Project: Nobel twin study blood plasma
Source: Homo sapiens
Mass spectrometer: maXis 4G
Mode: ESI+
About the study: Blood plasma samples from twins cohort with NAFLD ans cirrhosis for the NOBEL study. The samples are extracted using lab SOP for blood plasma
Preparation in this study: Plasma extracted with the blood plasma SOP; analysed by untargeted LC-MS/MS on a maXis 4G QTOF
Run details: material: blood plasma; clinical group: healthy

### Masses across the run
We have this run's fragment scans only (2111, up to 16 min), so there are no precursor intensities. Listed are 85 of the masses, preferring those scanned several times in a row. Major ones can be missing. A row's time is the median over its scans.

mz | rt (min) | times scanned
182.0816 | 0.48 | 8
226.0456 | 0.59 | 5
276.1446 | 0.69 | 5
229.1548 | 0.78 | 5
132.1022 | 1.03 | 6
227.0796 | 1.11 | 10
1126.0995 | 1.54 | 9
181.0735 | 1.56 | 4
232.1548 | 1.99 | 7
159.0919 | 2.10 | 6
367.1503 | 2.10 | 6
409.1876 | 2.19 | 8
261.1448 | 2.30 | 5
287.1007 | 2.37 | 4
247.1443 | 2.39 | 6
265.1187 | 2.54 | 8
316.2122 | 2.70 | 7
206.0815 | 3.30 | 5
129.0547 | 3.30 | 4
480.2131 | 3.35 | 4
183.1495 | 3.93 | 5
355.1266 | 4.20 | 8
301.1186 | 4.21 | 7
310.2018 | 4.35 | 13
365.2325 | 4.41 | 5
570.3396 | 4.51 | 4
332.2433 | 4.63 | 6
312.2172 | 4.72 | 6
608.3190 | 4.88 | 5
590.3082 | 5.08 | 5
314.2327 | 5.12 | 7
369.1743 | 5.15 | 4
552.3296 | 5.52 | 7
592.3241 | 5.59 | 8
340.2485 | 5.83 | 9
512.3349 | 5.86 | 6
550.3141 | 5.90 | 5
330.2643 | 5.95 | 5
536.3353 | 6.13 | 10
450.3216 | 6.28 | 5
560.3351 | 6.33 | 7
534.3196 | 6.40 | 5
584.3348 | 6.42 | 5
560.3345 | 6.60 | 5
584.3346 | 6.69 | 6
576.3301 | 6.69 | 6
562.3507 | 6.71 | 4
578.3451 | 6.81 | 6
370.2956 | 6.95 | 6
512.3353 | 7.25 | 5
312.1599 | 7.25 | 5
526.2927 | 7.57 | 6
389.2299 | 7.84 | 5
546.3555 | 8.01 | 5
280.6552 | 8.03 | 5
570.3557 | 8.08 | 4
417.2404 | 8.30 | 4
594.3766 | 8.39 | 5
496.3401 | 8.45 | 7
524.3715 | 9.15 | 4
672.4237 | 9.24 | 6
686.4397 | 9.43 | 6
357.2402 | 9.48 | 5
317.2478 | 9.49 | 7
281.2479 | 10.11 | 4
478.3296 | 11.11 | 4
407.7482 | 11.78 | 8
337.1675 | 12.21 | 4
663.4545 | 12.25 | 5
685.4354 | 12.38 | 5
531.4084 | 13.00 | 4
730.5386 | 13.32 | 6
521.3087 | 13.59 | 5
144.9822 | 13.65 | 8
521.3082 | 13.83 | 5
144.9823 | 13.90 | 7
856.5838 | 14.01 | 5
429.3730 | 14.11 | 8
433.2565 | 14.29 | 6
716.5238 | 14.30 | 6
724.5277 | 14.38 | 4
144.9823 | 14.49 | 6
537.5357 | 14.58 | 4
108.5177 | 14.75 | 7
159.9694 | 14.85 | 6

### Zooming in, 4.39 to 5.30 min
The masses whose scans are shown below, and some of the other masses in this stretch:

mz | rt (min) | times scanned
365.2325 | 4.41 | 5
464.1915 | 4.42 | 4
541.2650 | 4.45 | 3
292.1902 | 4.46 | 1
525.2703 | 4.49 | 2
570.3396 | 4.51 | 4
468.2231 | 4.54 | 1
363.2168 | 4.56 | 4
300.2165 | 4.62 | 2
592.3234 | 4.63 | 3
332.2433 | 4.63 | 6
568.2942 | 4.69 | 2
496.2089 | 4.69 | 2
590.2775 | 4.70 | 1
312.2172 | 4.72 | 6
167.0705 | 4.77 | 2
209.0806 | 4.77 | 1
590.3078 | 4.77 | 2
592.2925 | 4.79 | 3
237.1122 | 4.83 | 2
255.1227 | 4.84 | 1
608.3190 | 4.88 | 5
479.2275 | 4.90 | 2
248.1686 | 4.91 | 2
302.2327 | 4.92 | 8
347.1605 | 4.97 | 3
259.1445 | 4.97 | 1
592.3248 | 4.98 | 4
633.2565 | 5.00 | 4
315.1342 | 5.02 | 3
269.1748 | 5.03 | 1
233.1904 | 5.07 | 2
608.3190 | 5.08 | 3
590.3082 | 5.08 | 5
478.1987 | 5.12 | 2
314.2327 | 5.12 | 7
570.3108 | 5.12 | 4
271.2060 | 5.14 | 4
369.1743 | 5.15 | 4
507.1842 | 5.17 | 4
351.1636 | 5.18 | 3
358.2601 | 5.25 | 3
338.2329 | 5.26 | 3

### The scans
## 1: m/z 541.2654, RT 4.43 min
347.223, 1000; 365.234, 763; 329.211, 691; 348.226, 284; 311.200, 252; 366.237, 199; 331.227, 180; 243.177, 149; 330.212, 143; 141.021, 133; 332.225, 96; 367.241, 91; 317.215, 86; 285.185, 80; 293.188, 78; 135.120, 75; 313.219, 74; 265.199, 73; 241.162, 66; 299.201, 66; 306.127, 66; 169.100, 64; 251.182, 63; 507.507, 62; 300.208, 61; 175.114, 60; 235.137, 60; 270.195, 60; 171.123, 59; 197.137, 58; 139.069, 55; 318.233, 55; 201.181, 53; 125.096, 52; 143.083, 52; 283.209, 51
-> Ion formula C27H41O11+; adduct and structure open. A better scan would help confirm this.

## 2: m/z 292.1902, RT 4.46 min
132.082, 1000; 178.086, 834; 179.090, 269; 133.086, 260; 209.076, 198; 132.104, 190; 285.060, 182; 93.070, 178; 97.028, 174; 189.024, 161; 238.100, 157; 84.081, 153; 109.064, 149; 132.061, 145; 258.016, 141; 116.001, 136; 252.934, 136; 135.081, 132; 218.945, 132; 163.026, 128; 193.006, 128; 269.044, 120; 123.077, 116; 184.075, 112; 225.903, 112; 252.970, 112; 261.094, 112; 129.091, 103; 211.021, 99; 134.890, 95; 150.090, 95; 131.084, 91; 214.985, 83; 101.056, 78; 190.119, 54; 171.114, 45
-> Fragments with one fitting formula: 129.091 C7H13O2+, 109.064 C7H9O+, 97.028 C5H5O2+, 93.070 C7H9+, 84.081 C5H10N+. Often a marker: 84.081 (lysine or pipecolate immonium); isomers are possible.

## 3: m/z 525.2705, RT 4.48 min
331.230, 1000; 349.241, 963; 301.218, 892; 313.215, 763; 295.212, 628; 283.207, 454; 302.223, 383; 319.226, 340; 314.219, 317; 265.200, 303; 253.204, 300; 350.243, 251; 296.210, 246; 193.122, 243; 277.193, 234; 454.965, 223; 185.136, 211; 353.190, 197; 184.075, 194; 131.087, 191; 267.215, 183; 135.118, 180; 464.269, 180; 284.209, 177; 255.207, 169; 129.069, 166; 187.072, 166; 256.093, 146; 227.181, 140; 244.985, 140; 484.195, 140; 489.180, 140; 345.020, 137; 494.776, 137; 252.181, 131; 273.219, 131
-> Best ion formula, uncertain: C27H41O10+. A better scan would help confirm this.

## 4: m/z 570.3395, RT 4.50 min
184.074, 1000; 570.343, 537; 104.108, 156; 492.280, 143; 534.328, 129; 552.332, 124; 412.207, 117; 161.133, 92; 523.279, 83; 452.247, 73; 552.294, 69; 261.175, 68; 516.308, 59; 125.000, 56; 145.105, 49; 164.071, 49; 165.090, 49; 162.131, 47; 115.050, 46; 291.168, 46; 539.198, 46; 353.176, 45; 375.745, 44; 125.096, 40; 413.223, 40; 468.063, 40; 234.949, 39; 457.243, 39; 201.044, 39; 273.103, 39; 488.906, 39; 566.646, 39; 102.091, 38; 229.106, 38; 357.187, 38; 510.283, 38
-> A weak lead: LPC 18:1;O3, C26H52NO10P, [M+H]+. A better scan would help confirm this.
Peak assignments:
- 125.000 = C2H6O4P+
- 125.096 = C8H13O+
- 161.133 = C12H17+
- 164.071 = C9H10NO2+
- 516.308 = C26H47NO7P+
- 552.332 = C26H51NO9P+
- 570.343 = C26H53NO10P+ (precursor)

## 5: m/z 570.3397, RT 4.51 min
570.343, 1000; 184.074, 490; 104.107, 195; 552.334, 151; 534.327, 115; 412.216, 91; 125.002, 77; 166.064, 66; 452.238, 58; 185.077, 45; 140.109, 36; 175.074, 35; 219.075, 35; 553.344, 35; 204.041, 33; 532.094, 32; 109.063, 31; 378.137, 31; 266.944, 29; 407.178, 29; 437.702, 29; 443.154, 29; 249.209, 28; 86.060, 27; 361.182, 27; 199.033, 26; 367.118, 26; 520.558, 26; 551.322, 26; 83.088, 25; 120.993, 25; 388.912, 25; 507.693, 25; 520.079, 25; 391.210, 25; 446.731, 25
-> A weak lead: LPC 18:1;O3, C26H52NO10P, [M+H]+. A better scan would help confirm this.
Peak assignments:
- 86.060 = C4H8NO+
- 104.107 = C5H14NO+
- 166.064 = C12H8N+
- 391.210 = C15H36O9P+
- 570.343 = C26H53NO10P+ (precursor)

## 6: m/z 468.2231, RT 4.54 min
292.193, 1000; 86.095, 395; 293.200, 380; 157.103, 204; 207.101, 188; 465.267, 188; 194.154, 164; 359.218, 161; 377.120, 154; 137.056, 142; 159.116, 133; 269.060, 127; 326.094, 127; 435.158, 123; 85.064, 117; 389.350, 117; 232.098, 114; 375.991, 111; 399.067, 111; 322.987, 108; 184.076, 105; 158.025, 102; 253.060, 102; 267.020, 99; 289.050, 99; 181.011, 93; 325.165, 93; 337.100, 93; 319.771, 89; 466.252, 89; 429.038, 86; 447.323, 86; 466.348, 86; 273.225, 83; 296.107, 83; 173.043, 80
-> Best ion formula, uncertain: C23H34NO9+. A better scan would help confirm this.

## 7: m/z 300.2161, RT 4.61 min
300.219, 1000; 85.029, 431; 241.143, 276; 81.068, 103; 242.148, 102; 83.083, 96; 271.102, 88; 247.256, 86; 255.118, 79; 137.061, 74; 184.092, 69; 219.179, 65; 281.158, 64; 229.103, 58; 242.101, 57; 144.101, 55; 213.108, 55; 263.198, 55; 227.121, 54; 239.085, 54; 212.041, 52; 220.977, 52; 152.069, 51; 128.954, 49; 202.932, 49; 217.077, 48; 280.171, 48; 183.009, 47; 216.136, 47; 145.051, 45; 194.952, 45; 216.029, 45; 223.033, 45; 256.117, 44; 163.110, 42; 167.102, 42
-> CAR 9:1, C16H29NO4, [M+H]+; acylcarnitine by its class-specific fragments.
Peak assignments:
- 85.029 = C4H5O2+
- 241.143 = C13H21O4+
- 300.219 = C16H30NO4+ (precursor)

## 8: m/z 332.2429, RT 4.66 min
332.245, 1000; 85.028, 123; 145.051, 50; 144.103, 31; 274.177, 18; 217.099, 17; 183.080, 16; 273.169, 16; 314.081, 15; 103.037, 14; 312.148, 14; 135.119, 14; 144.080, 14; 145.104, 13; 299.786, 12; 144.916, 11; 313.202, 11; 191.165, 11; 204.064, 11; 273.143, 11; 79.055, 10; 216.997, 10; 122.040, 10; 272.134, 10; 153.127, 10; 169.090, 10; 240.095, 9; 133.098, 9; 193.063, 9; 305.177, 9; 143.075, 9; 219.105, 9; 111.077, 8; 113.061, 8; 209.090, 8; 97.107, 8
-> acylcarnitine; CAR 10:0;O; C17H33NO5; [M+H]+.
Peak assignments:
- 79.055 = C6H7+
- 85.028 = C4H5O2+
- 144.080 = C10H10N+
- 153.127 = C10H17O+
- 191.165 = C10H23O3+
- 273.169 = C14H25O5+
- 332.245 = C17H34NO5+ (precursor)

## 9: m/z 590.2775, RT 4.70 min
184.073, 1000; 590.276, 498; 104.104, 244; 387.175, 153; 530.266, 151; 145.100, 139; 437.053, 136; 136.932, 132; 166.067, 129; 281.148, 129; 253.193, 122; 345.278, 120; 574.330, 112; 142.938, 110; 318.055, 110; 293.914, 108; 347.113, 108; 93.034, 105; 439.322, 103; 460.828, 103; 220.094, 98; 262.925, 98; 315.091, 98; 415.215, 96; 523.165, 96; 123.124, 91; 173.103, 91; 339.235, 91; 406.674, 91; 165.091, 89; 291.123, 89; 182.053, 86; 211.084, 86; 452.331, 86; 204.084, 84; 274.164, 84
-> Fragments with one fitting formula: 173.103 C6H13N4O2+, 93.034 C6H5O+.

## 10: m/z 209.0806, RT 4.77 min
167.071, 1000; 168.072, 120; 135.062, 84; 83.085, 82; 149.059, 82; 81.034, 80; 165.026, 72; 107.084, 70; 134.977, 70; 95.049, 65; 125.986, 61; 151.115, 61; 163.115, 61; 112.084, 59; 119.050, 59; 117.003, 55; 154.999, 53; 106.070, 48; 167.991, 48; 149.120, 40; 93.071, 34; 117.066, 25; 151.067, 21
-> Ion formula C11H13O4+; adduct and structure open.
Peak assignments:
- 81.034 = C5H5O+
- 95.049 = C6H7O+
- 119.050 = C8H7O+
- 167.071 = C9H11O3+

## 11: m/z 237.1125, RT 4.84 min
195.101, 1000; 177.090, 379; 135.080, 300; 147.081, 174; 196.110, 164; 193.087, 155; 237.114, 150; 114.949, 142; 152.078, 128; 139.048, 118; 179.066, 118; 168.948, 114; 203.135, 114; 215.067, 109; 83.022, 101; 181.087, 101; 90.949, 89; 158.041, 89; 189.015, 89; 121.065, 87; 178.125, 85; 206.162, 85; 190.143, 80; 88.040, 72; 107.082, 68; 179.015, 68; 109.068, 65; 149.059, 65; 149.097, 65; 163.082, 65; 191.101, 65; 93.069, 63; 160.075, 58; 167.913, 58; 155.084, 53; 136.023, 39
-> Ion formula C13H17O4+; adduct and structure open.
Peak assignments:
- 93.069 = C7H9+
- 121.065 = C8H9O+
- 135.080 = C9H11O+
- 149.059 = C9H9O2+
- 149.097 = C10H13O+
- 177.090 = C11H13O2+
- 195.101 = C11H15O3+
- 237.114 = C13H17O4+ (precursor)

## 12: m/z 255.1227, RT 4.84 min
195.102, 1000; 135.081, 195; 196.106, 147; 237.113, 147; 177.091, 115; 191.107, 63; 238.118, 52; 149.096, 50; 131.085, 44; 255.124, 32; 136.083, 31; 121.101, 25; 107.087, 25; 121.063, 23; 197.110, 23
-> [M+H]+ of C13H18O5; a weak lead is 3,4-dimethyl-5-carboxyethyl-2-furanbutanoic acid, Cc1c(CCCC(=O)O)oc(CCC(=O)O)c1C or something close to it.
Peak assignments:
- 131.085 = C10H11+
- 135.081 = C9H11O+
- 149.096 = C10H13O+
- 177.091 = C11H13O2+
- 191.107 = C12H15O2+
- 195.102 = C11H15O3+
- 255.124 = C13H19O5+ (precursor)
Candidates for C13H18O5 [M+H]+, with the chance of each:
- 3,4-dimethyl-5-carboxyethyl-2-furanbutanoic acid, Cc1c(CCCC(=O)O)oc(CCC(=O)O)c1C, p=0.35
- 4-methyl-5-carboxyethyl-2-furanpentanoic acid, Cc1cc(CCCCC(=O)O)oc1CCC(=O)O, p=0.11
- other, p=0.54

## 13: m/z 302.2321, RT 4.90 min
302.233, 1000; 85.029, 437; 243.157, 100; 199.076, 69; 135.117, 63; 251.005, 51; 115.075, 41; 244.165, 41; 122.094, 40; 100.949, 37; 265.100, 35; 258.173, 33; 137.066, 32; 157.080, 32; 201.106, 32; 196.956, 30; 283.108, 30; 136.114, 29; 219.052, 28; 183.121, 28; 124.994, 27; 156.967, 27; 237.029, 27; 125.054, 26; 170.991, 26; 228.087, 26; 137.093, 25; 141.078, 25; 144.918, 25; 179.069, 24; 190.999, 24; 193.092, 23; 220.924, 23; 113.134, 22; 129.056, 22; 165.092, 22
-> Ion formula C16H32NO4+; adduct and structure open. Class: Fatty Acyls.
Peak assignments:
- 85.029 = C4H5O2+
- 115.075 = C6H11O2+
- 135.117 = C10H15+
- 302.233 = C16H32NO4+ (precursor)

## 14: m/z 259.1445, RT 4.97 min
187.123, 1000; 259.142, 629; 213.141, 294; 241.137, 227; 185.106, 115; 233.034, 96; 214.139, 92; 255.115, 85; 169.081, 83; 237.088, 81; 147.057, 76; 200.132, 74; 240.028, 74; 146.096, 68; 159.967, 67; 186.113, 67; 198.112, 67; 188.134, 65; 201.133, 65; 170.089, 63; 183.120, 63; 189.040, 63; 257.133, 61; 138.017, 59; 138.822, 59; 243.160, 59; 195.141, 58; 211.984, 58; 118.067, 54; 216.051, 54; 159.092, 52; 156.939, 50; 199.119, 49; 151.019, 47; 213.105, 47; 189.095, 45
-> Tentative formulas, best first: C15H19N2O2+, score 0.40. Fragments with one fitting formula: 159.092 C10H11N2+, 146.096 C10H12N+.

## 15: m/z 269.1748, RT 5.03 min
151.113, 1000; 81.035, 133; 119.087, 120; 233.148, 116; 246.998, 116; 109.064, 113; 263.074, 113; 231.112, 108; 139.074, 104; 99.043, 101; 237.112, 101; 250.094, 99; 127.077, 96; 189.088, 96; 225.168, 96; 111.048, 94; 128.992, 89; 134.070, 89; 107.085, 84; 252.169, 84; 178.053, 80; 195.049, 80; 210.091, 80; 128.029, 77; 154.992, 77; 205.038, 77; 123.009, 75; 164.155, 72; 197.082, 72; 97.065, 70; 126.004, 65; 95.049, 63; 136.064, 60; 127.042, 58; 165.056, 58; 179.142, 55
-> Best ion formula, uncertain: C15H25O4+.
Peak assignments:
- 95.049 = C6H7O+
- 97.065 = C6H9O+
- 99.043 = C5H7O2+
- 107.085 = C8H11+
- 109.064 = C7H9O+
- 151.113 = C10H15O+
- 197.082 = C10H13O4+

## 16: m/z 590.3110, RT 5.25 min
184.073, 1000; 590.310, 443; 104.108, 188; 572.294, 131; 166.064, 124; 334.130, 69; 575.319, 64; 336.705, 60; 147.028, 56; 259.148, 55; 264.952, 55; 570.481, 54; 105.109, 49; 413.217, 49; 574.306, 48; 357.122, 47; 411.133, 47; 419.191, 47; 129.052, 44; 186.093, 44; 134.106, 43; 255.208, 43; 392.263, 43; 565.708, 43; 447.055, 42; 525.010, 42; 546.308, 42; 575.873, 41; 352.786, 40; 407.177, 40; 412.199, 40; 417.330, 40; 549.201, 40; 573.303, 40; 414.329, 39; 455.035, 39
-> Best ion formula, uncertain: C28H49NO10P+. This ion alone may not settle the call.
Peak assignments:
- 104.108 = C5H14NO+
- 259.148 = C20H19+
- 392.263 = C19H38NO7+
- 590.310 = C28H49NO10P+ (precursor)

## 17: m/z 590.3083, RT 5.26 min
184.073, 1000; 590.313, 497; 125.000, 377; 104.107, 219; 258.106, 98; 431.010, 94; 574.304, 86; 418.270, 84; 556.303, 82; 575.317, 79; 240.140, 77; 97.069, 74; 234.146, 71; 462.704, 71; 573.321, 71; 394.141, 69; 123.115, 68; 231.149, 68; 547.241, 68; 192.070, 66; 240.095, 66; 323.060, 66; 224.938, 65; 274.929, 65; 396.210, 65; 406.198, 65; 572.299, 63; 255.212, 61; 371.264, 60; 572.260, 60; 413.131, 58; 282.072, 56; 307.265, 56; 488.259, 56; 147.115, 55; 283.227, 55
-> Best ion formula, uncertain: C28H49NO10P+.
Peak assignments:
- 104.107 = C5H14NO+
- 125.000 = C2H6O4P+
- 283.227 = C17H31O3+
- 406.198 = C18H33NO7P+
- 572.299 = C28H47NO9P+
- 590.313 = C28H49NO10P+ (precursor)
Candidates for C28H50NO11P [M+H-H2O]+, with the chance of each:
- 2-(prostaglandin G2)-glycero-3-phosphocholine, CCCCCC(C=CC1C2CC(OO2)C1CC=CCCCC(=O)OC(CO)COP(=O)([O-])OCC[N+](C)(C)C)OO, p=0.14
- other, p=0.86

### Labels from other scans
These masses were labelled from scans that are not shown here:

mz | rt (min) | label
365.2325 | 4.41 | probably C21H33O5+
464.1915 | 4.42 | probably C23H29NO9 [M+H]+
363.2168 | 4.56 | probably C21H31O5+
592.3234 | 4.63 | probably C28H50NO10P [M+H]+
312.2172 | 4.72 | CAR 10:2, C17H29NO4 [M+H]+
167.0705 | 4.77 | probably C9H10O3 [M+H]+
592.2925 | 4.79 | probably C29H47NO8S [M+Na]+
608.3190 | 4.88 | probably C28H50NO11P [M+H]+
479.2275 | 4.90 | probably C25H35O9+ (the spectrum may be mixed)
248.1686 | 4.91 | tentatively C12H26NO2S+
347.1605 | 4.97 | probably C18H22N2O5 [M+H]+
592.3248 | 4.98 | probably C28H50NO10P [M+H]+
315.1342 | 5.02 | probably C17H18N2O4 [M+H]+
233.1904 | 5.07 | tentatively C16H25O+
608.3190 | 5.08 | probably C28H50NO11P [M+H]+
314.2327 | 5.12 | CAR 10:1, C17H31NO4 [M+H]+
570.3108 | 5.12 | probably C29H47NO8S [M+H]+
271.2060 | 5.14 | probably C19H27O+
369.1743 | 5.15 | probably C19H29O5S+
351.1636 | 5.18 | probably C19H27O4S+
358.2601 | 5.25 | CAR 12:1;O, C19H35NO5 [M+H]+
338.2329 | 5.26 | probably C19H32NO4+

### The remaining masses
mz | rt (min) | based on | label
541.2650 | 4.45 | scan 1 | probably C27H41O11+
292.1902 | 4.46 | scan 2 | no label
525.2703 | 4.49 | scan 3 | tentatively C27H41O10+
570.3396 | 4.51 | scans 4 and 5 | tentatively LPC 18:1;O3, C26H52NO10P [M+H]+
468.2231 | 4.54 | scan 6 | tentatively C23H34NO9+
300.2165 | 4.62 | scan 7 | CAR 9:1, C16H29NO4 [M+H]+
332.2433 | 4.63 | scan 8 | CAR 10:0;O, C17H33NO5 [M+H]+
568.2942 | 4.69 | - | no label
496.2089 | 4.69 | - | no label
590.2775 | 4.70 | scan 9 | no label
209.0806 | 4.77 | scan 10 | C11H13O4+
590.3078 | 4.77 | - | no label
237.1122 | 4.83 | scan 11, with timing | probably [M+H-H2O]+ of the molecule that gives 255.1227 (C13H18O5)
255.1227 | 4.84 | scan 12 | tentatively 3,4-dimethyl-5-carboxyethyl-2-furanbutanoic acid or an isomer, C13H18O5 [M+H]+
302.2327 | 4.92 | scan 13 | C16H32NO4+
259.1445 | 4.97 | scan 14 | no label
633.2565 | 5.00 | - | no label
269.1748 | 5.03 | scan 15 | tentatively C15H25O4+
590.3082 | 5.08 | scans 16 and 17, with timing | probably [M+H-H2O]+ of the molecule that gives 608.3190 (C28H50NO11P)
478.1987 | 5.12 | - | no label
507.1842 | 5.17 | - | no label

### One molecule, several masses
- At 4.84 min, 2 masses probably come from one molecule, tentatively 3,4-dimethyl-5-carboxyethyl-2-furanbutanoic acid or an isomer (C13H18O5): 255.1227 [M+H]+ and 237.1122 [M+H-H2O]+.
- At 5.08 min, 2 masses probably come from one molecule, C28H50NO11P: 608.3190 [M+H]+ and 590.3082 [M+H-H2O]+.